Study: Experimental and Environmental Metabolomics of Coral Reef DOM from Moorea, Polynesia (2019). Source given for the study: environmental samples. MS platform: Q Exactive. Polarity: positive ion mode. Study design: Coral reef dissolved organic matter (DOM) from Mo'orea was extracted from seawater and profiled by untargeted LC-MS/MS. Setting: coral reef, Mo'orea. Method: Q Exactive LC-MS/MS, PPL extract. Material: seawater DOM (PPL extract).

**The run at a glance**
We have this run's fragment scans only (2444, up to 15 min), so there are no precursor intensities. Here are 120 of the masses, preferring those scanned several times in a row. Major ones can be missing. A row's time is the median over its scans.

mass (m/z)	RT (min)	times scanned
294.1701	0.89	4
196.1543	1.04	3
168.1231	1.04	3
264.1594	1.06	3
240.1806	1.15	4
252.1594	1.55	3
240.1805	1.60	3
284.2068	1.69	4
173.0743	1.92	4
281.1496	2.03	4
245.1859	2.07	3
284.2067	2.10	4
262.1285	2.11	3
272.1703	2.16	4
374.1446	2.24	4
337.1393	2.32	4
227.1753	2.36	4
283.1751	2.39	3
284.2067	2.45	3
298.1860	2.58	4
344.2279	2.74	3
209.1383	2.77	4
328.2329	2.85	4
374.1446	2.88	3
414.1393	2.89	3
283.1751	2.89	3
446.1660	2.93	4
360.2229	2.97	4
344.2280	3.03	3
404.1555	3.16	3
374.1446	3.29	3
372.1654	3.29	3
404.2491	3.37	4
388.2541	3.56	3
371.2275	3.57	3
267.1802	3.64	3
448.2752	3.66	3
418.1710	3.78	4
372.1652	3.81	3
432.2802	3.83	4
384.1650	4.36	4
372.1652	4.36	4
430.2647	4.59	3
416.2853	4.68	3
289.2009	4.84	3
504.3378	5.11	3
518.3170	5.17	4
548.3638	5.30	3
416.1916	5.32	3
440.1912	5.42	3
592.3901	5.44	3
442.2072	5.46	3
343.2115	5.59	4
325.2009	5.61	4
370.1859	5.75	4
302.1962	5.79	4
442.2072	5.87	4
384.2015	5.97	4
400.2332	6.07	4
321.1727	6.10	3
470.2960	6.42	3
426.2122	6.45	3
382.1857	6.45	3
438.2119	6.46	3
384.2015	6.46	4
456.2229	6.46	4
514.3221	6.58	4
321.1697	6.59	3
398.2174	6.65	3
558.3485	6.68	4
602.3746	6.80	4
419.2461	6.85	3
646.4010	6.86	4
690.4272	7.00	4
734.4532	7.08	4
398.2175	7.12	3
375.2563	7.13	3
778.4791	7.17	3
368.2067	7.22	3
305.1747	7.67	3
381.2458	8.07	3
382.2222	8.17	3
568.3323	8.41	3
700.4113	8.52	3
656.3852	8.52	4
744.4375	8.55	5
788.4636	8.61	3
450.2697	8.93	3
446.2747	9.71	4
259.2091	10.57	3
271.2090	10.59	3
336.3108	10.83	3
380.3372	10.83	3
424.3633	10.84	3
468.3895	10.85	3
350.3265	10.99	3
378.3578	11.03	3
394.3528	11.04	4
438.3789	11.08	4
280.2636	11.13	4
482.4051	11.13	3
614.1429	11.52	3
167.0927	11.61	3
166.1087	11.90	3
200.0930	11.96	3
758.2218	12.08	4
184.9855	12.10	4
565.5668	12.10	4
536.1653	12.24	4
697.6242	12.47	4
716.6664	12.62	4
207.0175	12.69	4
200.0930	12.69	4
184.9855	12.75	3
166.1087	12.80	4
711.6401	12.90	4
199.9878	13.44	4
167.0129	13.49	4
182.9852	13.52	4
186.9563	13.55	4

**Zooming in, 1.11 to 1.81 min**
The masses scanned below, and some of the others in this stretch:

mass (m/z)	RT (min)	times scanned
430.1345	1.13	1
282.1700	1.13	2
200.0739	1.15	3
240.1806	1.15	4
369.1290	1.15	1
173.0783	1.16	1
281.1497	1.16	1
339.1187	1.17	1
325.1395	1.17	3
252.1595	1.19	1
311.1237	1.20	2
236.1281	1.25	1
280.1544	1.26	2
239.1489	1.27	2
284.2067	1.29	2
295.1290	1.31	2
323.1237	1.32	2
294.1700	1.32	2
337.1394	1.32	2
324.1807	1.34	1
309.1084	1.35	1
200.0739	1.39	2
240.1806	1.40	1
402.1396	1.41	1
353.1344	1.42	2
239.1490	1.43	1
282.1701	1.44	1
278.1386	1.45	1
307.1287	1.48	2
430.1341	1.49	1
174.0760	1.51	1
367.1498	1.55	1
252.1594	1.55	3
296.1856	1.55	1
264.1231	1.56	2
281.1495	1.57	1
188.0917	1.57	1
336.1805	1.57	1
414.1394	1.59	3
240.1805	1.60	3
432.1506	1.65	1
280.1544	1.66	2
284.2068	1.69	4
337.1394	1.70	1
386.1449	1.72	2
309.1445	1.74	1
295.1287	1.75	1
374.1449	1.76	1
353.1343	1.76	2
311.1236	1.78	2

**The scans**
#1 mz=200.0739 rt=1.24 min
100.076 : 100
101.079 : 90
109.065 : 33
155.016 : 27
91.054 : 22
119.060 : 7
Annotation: Tentative composition C9H14NO2S+. Estimated probability 0.69. Likely class: Benzene and substituted derivatives.
Fragment ions: 155.016 C7H7O2S+ (loss of C2H7N); 109.065 C7H9O+ (loss of C2H5NOS); 100.076 C5H10NO+ (loss of C4H4OS); 91.054 C7H7+

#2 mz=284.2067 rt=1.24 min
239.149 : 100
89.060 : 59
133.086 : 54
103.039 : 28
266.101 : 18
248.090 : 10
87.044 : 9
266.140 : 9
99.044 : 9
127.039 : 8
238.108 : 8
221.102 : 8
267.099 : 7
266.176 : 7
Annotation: Likely formula C12H26O6 ([M+NH4]+, ion C12H30NO6+). Estimated probability 0.88.
Fragment ions: 239.149 C10H23O6+ (loss of C2H7N); 133.086 C6H13O3+; 127.039 C6H7O3+; 103.039 C4H7O3+; 99.044 C5H7O2+; 89.060 C4H9O2+; 87.044 C4H7O2+

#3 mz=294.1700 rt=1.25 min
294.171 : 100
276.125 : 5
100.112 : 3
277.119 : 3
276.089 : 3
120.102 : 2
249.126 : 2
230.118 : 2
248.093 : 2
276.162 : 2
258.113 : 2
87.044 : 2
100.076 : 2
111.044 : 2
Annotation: Tentative composition C16H24NO4+. Estimated probability 0.78.
Fragment ions: 294.171 C16H24NO4+ (precursor); 230.118 C14H16NO2+; 120.102 C5H14NO2+; 111.044 C6H7O2+; 100.112 C6H14N+; 100.076 C5H10NO+; 87.044 C4H7O2+

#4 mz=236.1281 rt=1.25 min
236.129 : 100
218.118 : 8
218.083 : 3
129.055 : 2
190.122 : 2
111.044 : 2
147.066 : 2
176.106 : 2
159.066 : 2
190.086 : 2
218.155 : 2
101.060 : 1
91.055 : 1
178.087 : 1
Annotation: Likely formula C13H17NO3 ([M+H]+, ion C13H18NO3+). Estimated probability 0.85.
Fragment ions: 236.129 C13H18NO3+ (precursor); 218.118 C13H16NO2+ (loss of H2O); 190.122 C12H16NO+ (loss of CH2O2); 190.086 C11H12NO2+ (loss of C2H6O); 178.087 C10H12NO2+ (loss of C3H6O); 176.106 C11H14NO+ (loss of C2H4O2); 129.055 C6H9O3+; 111.044 C6H7O2+; 101.060 C5H9O2+; 91.055 C7H7+

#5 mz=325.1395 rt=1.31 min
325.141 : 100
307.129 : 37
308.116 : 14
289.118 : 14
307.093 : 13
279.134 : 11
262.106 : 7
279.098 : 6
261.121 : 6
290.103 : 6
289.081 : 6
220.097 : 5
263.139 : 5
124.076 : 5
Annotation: Likely formula C15H20N2O6 ([M+H]+, ion C15H21N2O6+). Estimated probability 0.74.
Fragment ions: 325.141 C15H21N2O6+ (precursor); 307.129 C15H19N2O5+ (loss of H2O); 290.103 C15H16NO5+ (loss of H2O + NH3); 289.118 C15H17N2O4+ (loss of 2 H2O); 279.134 C14H19N2O4+ (loss of CH2O2); 279.098 C13H15N2O5+ (loss of C2H6O); 263.139 C14H19N2O3+ (loss of CH2O3); 220.097 C12H14NO3+; 124.076 C7H10NO+

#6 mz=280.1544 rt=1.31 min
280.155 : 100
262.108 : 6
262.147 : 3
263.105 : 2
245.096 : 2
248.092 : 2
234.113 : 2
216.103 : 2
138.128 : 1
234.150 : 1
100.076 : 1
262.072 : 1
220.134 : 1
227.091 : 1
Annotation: Ion formula C15H22NO4+; adduct and structure open. A better scan would help confirm this. Estimated probability 0.97.
Fragment ions: 280.155 C15H22NO4+ (precursor); 234.150 C14H20NO2+ (loss of CH2O2); 234.113 C13H16NO3+ (loss of C2H6O); 220.134 C13H18NO2+ (loss of C2H4O2); 216.103 C13H14NO2+; 138.128 C9H16N+; 100.076 C5H10NO+

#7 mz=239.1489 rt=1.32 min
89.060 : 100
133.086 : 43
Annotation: [M+H]+ of C10H22O6, probably pentaethylene glycol, OCCOCCOCCOCCOCCO. Estimated probability 0.85.
Fragment ions: 133.086 C6H13O3+ (*CCOCCOCCO); 89.060 C4H9O2+ (*CCOCCO)
Structure candidates for C10H22O6 [M+H]+, most likely first: pentaethylene glycol, OCCOCCOCCOCCOCCO 0.85; other 0.15

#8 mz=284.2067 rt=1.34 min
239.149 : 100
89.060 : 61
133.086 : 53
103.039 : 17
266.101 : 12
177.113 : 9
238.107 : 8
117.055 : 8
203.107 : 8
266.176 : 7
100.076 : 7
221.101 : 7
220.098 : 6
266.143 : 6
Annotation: Likely formula C12H26O6 ([M+NH4]+, ion C12H30NO6+). Estimated probability 0.90. Likely class: Organooxygen compounds.
Fragment ions: 239.149 C10H23O6+ (loss of C2H7N); 133.086 C6H13O3+; 117.055 C5H9O3+; 103.039 C4H7O3+; 89.060 C4H9O2+
Structure candidates for C12H26O6 [M+NH4]+, most likely first: 3,6,9,12,15-Pentaoxaheptadecan-1-ol, CCOCCOCCOCCOCCOCCO 0.41; other 0.59

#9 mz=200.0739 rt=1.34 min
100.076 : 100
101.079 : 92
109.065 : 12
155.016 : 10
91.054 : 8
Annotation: Tentative composition C9H14NO2S+. Estimated probability 0.69.
Fragment ions: 155.016 C7H7O2S+ (loss of C2H7N); 109.065 C7H9O+ (loss of C2H5NOS); 100.076 C5H10NO+ (loss of C4H4OS); 91.054 C7H7+

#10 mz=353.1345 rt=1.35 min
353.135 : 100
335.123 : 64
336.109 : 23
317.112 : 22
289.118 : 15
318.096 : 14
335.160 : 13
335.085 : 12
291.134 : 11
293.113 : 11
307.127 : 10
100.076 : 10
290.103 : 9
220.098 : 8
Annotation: Tentative composition C16H21N2O7+. Estimated probability 0.60.
Fragment ions: 353.135 C16H21N2O7+ (precursor); 335.123 C16H19N2O6+ (loss of H2O); 293.113 C14H17N2O5+ (loss of C2H4O2); 291.134 C15H19N2O4+ (loss of CH2O3); 290.103 C15H16NO5+ (loss of CH5NO2); 289.118 C15H17N2O4+ (loss of CH2O2 + H2O); 220.098 C12H14NO3+; 100.076 C5H10NO+

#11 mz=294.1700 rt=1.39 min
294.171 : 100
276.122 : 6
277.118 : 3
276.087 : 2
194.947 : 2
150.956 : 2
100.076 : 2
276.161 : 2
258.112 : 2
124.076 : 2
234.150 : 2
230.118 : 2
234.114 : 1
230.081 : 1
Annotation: Tentative composition C16H24NO4+.

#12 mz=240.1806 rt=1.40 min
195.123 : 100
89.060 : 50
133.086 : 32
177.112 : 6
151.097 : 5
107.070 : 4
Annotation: [M+NH4]+ of C10H22O5, probably 3,6,9,12-Tetraoxatetradecan-1-ol, CCOCCOCCOCCOCCO. Estimated probability 0.73. Likely class: Organooxygen compounds.
Fragment ions: 195.123 C8H19O5+ (loss of C2H7N); 177.112 C8H17O4+; 151.097 C6H15O4+ (*OCCOCCOCCO); 107.070 C4H11O3+ (*OCCOCCO); 89.060 C4H9O2+
Structure candidates for C10H22O5 [M+NH4]+, most likely first: 3,6,9,12-Tetraoxatetradecan-1-ol, CCOCCOCCOCCOCCO 0.73; other 0.27

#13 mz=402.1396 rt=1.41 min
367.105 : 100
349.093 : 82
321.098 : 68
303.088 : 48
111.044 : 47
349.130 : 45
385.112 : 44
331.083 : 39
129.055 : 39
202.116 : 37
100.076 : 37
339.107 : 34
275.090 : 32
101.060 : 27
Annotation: Ion formula C17H24NO10+; adduct and structure open.

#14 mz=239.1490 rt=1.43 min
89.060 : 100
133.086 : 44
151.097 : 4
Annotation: [M+H]+ of C10H22O6, probably pentaethylene glycol, OCCOCCOCCOCCOCCO. Estimated probability 0.90. Likely class: Organooxygen compounds.
Fragment ions: 151.097 C6H15O4+ (*OCCOCCOCCO); 133.086 C6H13O3+ (*CCOCCOCCO); 89.060 C4H9O2+ (*CCOCCO)
Structure candidates for C10H22O6 [M+H]+, most likely first: pentaethylene glycol, OCCOCCOCCOCCOCCO 0.90; other 0.10

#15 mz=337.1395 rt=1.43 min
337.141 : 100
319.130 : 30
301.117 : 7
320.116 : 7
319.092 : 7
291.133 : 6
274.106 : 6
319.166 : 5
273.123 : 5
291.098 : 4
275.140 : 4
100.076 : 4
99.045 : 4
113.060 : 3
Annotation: Ion formula C16H21N2O6+; adduct and structure open. A better scan would help confirm this. Estimated probability 0.96.
Fragment ions: 337.141 C16H21N2O6+ (precursor); 319.130 C16H19N2O5+ (loss of H2O); 301.117 C16H17N2O4+ (loss of 2 H2O); 291.133 C15H19N2O4+ (loss of CH2O2); 291.098 C14H15N2O5+ (loss of C2H6O); 273.123 C15H17N2O3+ (loss of CH2O2 + H2O); 113.060 C6H9O2+; 100.076 C5H10NO+; 99.045 C5H7O2+

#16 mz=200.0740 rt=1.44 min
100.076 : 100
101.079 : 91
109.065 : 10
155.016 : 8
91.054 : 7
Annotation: Tentative composition C9H14NO2S+. Estimated probability 0.69. Likely class: Benzene and substituted derivatives.
Fragment ions: 155.016 C7H7O2S+ (loss of C2H7N); 109.065 C7H9O+ (loss of C2H5NOS); 100.076 C5H10NO+ (loss of C4H4OS); 91.054 C7H7+

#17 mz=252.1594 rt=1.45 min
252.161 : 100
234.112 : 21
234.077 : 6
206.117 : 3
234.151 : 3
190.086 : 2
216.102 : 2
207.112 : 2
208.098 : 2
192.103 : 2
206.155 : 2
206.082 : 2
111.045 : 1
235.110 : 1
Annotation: Tentative composition C14H22NO3+.

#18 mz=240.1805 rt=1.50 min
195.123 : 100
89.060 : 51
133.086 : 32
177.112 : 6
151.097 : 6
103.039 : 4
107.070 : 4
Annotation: [M+NH4]+ of C10H22O5, probably 3,6,9,12-Tetraoxatetradecan-1-ol, CCOCCOCCOCCOCCO. Estimated probability 0.73. Likely class: Organooxygen compounds.
Fragment ions: 195.123 C8H19O5+ (loss of C2H7N); 177.112 C8H17O4+; 151.097 C6H15O4+ (*OCCOCCOCCO); 107.070 C4H11O3+ (*OCCOCCO); 103.039 C4H7O3+; 89.060 C4H9O2+
Structure candidates for C10H22O5 [M+NH4]+, most likely first: 3,6,9,12-Tetraoxatetradecan-1-ol, CCOCCOCCOCCOCCO 0.73; other 0.27

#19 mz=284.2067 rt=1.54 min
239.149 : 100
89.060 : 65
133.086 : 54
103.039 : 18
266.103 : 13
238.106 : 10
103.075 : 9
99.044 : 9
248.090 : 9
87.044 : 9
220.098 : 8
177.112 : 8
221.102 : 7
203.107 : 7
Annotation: Likely formula C12H26O6 ([M+NH4]+, ion C12H30NO6+). Estimated probability 0.89. Likely class: Organooxygen compounds.
Fragment ions: 239.149 C10H23O6+ (loss of C2H7N); 133.086 C6H13O3+; 103.075 C5H11O2+; 103.039 C4H7O3+; 99.044 C5H7O2+; 89.060 C4H9O2+; 87.044 C4H7O2+
Structure candidates for C12H26O6 [M+NH4]+, most likely first: 3,6,9,12,15-Pentaoxaheptadecan-1-ol, CCOCCOCCOCCOCCOCCO 0.41; other 0.59

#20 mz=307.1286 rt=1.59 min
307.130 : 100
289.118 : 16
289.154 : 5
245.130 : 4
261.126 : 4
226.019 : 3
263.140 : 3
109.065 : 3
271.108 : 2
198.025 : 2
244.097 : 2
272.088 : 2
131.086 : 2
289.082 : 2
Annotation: Tentative composition C15H19N2O5+. Estimated probability 0.68.
Fragment ions: 307.130 C15H19N2O5+ (precursor); 289.118 C15H17N2O4+ (loss of H2O); 271.108 C15H15N2O3+ (loss of 2 H2O); 244.097 C14H14NO3+ (loss of CH5NO2); 131.086 C10H11+; 109.065 C7H9O+

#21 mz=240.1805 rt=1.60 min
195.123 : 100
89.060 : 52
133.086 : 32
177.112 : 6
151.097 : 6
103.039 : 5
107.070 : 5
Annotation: [M+NH4]+ of C10H22O5, probably 3,6,9,12-Tetraoxatetradecan-1-ol, CCOCCOCCOCCOCCO. Estimated probability 0.73. Likely class: Organooxygen compounds.
Fragment ions: 195.123 C8H19O5+ (loss of C2H7N); 177.112 C8H17O4+; 151.097 C6H15O4+ (*OCCOCCOCCO); 107.070 C4H11O3+ (*OCCOCCO); 103.039 C4H7O3+; 89.060 C4H9O2+
Structure candidates for C10H22O5 [M+NH4]+, most likely first: 3,6,9,12-Tetraoxatetradecan-1-ol, CCOCCOCCOCCOCCO 0.73; other 0.27

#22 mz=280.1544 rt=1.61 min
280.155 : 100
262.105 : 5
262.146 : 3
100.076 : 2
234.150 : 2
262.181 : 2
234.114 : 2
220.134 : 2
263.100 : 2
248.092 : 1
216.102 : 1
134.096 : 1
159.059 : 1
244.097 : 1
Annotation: Tentative composition C15H22NO4+. Estimated probability 0.83.
Fragment ions: 280.155 C15H22NO4+ (precursor); 220.134 C13H18NO2+ (loss of C2H4O2); 216.102 C13H14NO2+; 134.096 C9H12N+; 100.076 C5H10NO+

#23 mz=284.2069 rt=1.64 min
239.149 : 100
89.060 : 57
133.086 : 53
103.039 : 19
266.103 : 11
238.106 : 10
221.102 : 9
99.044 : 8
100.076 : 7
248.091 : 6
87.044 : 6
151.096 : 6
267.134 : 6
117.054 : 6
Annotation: Likely formula C12H26O6 ([M+NH4]+, ion C12H30NO6+). Estimated probability 0.90. Likely class: Organooxygen compounds.
Fragment ions: 239.149 C10H23O6+ (loss of C2H7N); 151.096 C6H15O4+; 133.086 C6H13O3+; 117.054 C5H9O3+; 103.039 C4H7O3+; 99.044 C5H7O2+; 89.060 C4H9O2+; 87.044 C4H7O2+
Structure candidates for C12H26O6 [M+NH4]+, most likely first: 3,6,9,12,15-Pentaoxaheptadecan-1-ol, CCOCCOCCOCCOCCOCCO 0.41; other 0.59

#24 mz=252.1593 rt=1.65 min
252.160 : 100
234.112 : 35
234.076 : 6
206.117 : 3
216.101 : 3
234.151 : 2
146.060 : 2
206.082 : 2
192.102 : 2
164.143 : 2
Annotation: Tentative composition C14H22NO3+.

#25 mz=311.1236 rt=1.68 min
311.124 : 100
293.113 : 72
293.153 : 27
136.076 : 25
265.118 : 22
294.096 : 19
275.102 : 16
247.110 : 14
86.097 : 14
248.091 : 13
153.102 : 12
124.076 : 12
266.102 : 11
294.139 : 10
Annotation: Likely formula C14H18N2O6 ([M+H]+, ion C14H19N2O6+). Estimated probability 0.73.
Fragment ions: 311.124 C14H19N2O6+ (precursor); 293.113 C14H17N2O5+ (loss of H2O); 275.102 C14H15N2O4+ (loss of 2 H2O); 266.102 C13H16NO5+ (loss of CH3NO); 265.118 C13H17N2O4+ (loss of CH2O2); 153.102 C8H13N2O+; 136.076 C8H10NO+; 124.076 C7H10NO+; 86.097 C5H12N+

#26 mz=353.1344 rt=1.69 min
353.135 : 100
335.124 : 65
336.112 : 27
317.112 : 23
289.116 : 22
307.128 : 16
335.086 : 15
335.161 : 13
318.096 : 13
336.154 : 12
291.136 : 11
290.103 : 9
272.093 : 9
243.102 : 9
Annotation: Tentative composition C16H21N2O7+. Estimated probability 0.60.
Fragment ions: 353.135 C16H21N2O7+ (precursor); 335.124 C16H19N2O6+ (loss of H2O); 290.103 C15H16NO5+ (loss of CH5NO2); 289.116 C12H19NO7+•; 272.093 C15H14NO4+; 243.102 C15H15O3+

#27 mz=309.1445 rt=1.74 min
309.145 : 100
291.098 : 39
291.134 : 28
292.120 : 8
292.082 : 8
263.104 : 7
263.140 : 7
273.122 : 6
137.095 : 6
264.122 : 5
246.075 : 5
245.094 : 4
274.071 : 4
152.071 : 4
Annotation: Ion formula C15H21N2O5+; adduct and structure open.

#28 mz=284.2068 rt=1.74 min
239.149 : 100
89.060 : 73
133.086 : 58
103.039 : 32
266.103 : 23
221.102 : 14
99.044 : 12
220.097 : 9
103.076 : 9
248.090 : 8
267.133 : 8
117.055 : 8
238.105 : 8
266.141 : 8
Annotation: Likely formula C12H26O6 ([M+NH4]+, ion C12H30NO6+). Estimated probability 0.89.
Fragment ions: 239.149 C10H23O6+ (loss of C2H7N); 133.086 C6H13O3+; 117.055 C5H9O3+; 103.076 C5H11O2+; 103.039 C4H7O3+; 99.044 C5H7O2+; 89.060 C4H9O2+

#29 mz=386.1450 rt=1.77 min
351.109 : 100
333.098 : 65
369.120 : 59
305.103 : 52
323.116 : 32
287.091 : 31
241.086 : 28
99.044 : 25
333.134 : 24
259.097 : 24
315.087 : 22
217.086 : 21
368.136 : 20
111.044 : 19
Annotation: Likely formula C17H20O9 ([M+NH4]+, ion C17H24NO9+). Estimated probability 0.97.
Fragment ions: 333.098 C17H17O7+ (loss of 2 H2O + NH3); 315.087 C17H15O6+; 305.103 C16H17O6+; 287.091 C16H15O5+; 259.097 C15H15O4+; 241.086 C15H13O3+; 217.086 C13H13O3+; 111.044 C6H7O2+; 99.044 C5H7O2+

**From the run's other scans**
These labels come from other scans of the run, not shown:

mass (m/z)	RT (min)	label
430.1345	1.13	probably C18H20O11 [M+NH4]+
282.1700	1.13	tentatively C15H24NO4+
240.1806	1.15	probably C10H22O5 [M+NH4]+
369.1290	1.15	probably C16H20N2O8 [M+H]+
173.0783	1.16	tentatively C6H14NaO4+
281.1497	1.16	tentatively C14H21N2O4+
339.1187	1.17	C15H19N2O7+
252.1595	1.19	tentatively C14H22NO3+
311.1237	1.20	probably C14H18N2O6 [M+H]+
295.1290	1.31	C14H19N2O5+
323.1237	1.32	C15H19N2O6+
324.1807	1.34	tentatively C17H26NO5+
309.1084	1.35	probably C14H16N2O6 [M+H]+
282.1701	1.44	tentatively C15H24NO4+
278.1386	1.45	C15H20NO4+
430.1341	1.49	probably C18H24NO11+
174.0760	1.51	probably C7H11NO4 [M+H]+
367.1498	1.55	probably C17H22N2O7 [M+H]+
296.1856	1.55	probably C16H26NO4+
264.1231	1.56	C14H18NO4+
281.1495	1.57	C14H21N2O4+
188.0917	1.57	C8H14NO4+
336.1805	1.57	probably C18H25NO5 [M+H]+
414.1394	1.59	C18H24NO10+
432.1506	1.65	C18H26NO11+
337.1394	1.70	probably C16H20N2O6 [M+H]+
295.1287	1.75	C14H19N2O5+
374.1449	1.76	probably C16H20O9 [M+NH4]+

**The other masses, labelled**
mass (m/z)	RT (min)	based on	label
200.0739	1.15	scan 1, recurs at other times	tentatively C9H14NO2S+ (perhaps background, or a peak's tail)
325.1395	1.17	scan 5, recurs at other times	probably C15H20N2O6 [M+H]+ (perhaps background, or a peak's tail)
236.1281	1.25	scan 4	probably C13H17NO3 [M+H]+
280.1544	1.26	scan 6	probably C15H22NO4+
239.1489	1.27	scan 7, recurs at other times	likely pentaethylene glycol, C10H22O6 [M+H]+, usually a lab contaminant (perhaps background, or a peak's tail)
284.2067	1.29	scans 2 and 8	probably C12H26O6 [M+NH4]+
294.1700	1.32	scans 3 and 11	tentatively C16H24NO4+
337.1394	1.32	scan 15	probably C16H21N2O6+
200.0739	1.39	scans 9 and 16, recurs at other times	tentatively C9H14NO2S+ (perhaps background, or a peak's tail)
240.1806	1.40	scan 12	likely 3,6,9,12-Tetraoxatetradecan-1-ol, C10H22O5 [M+NH4]+, usually a lab contaminant
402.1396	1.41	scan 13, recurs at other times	probably C17H24NO10+ (perhaps background, or a peak's tail)
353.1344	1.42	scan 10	tentatively C16H21N2O7+
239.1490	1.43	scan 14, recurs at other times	likely pentaethylene glycol, C10H22O6 [M+H]+, usually a lab contaminant (perhaps background, or a peak's tail)
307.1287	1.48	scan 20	tentatively C15H19N2O5+
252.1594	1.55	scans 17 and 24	tentatively C14H22NO3+
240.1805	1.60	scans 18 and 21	likely 3,6,9,12-Tetraoxatetradecan-1-ol, C10H22O5 [M+NH4]+, usually a lab contaminant
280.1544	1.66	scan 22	tentatively C15H22NO4+
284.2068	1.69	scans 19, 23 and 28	probably C12H26O6 [M+NH4]+
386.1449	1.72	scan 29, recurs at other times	probably C17H20O9 [M+NH4]+ (perhaps background, or a peak's tail)
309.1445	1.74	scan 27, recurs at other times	probably C15H21N2O5+ (perhaps background, or a peak's tail)
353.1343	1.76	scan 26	tentatively C16H21N2O7+
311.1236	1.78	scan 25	probably C14H18N2O6 [M+H]+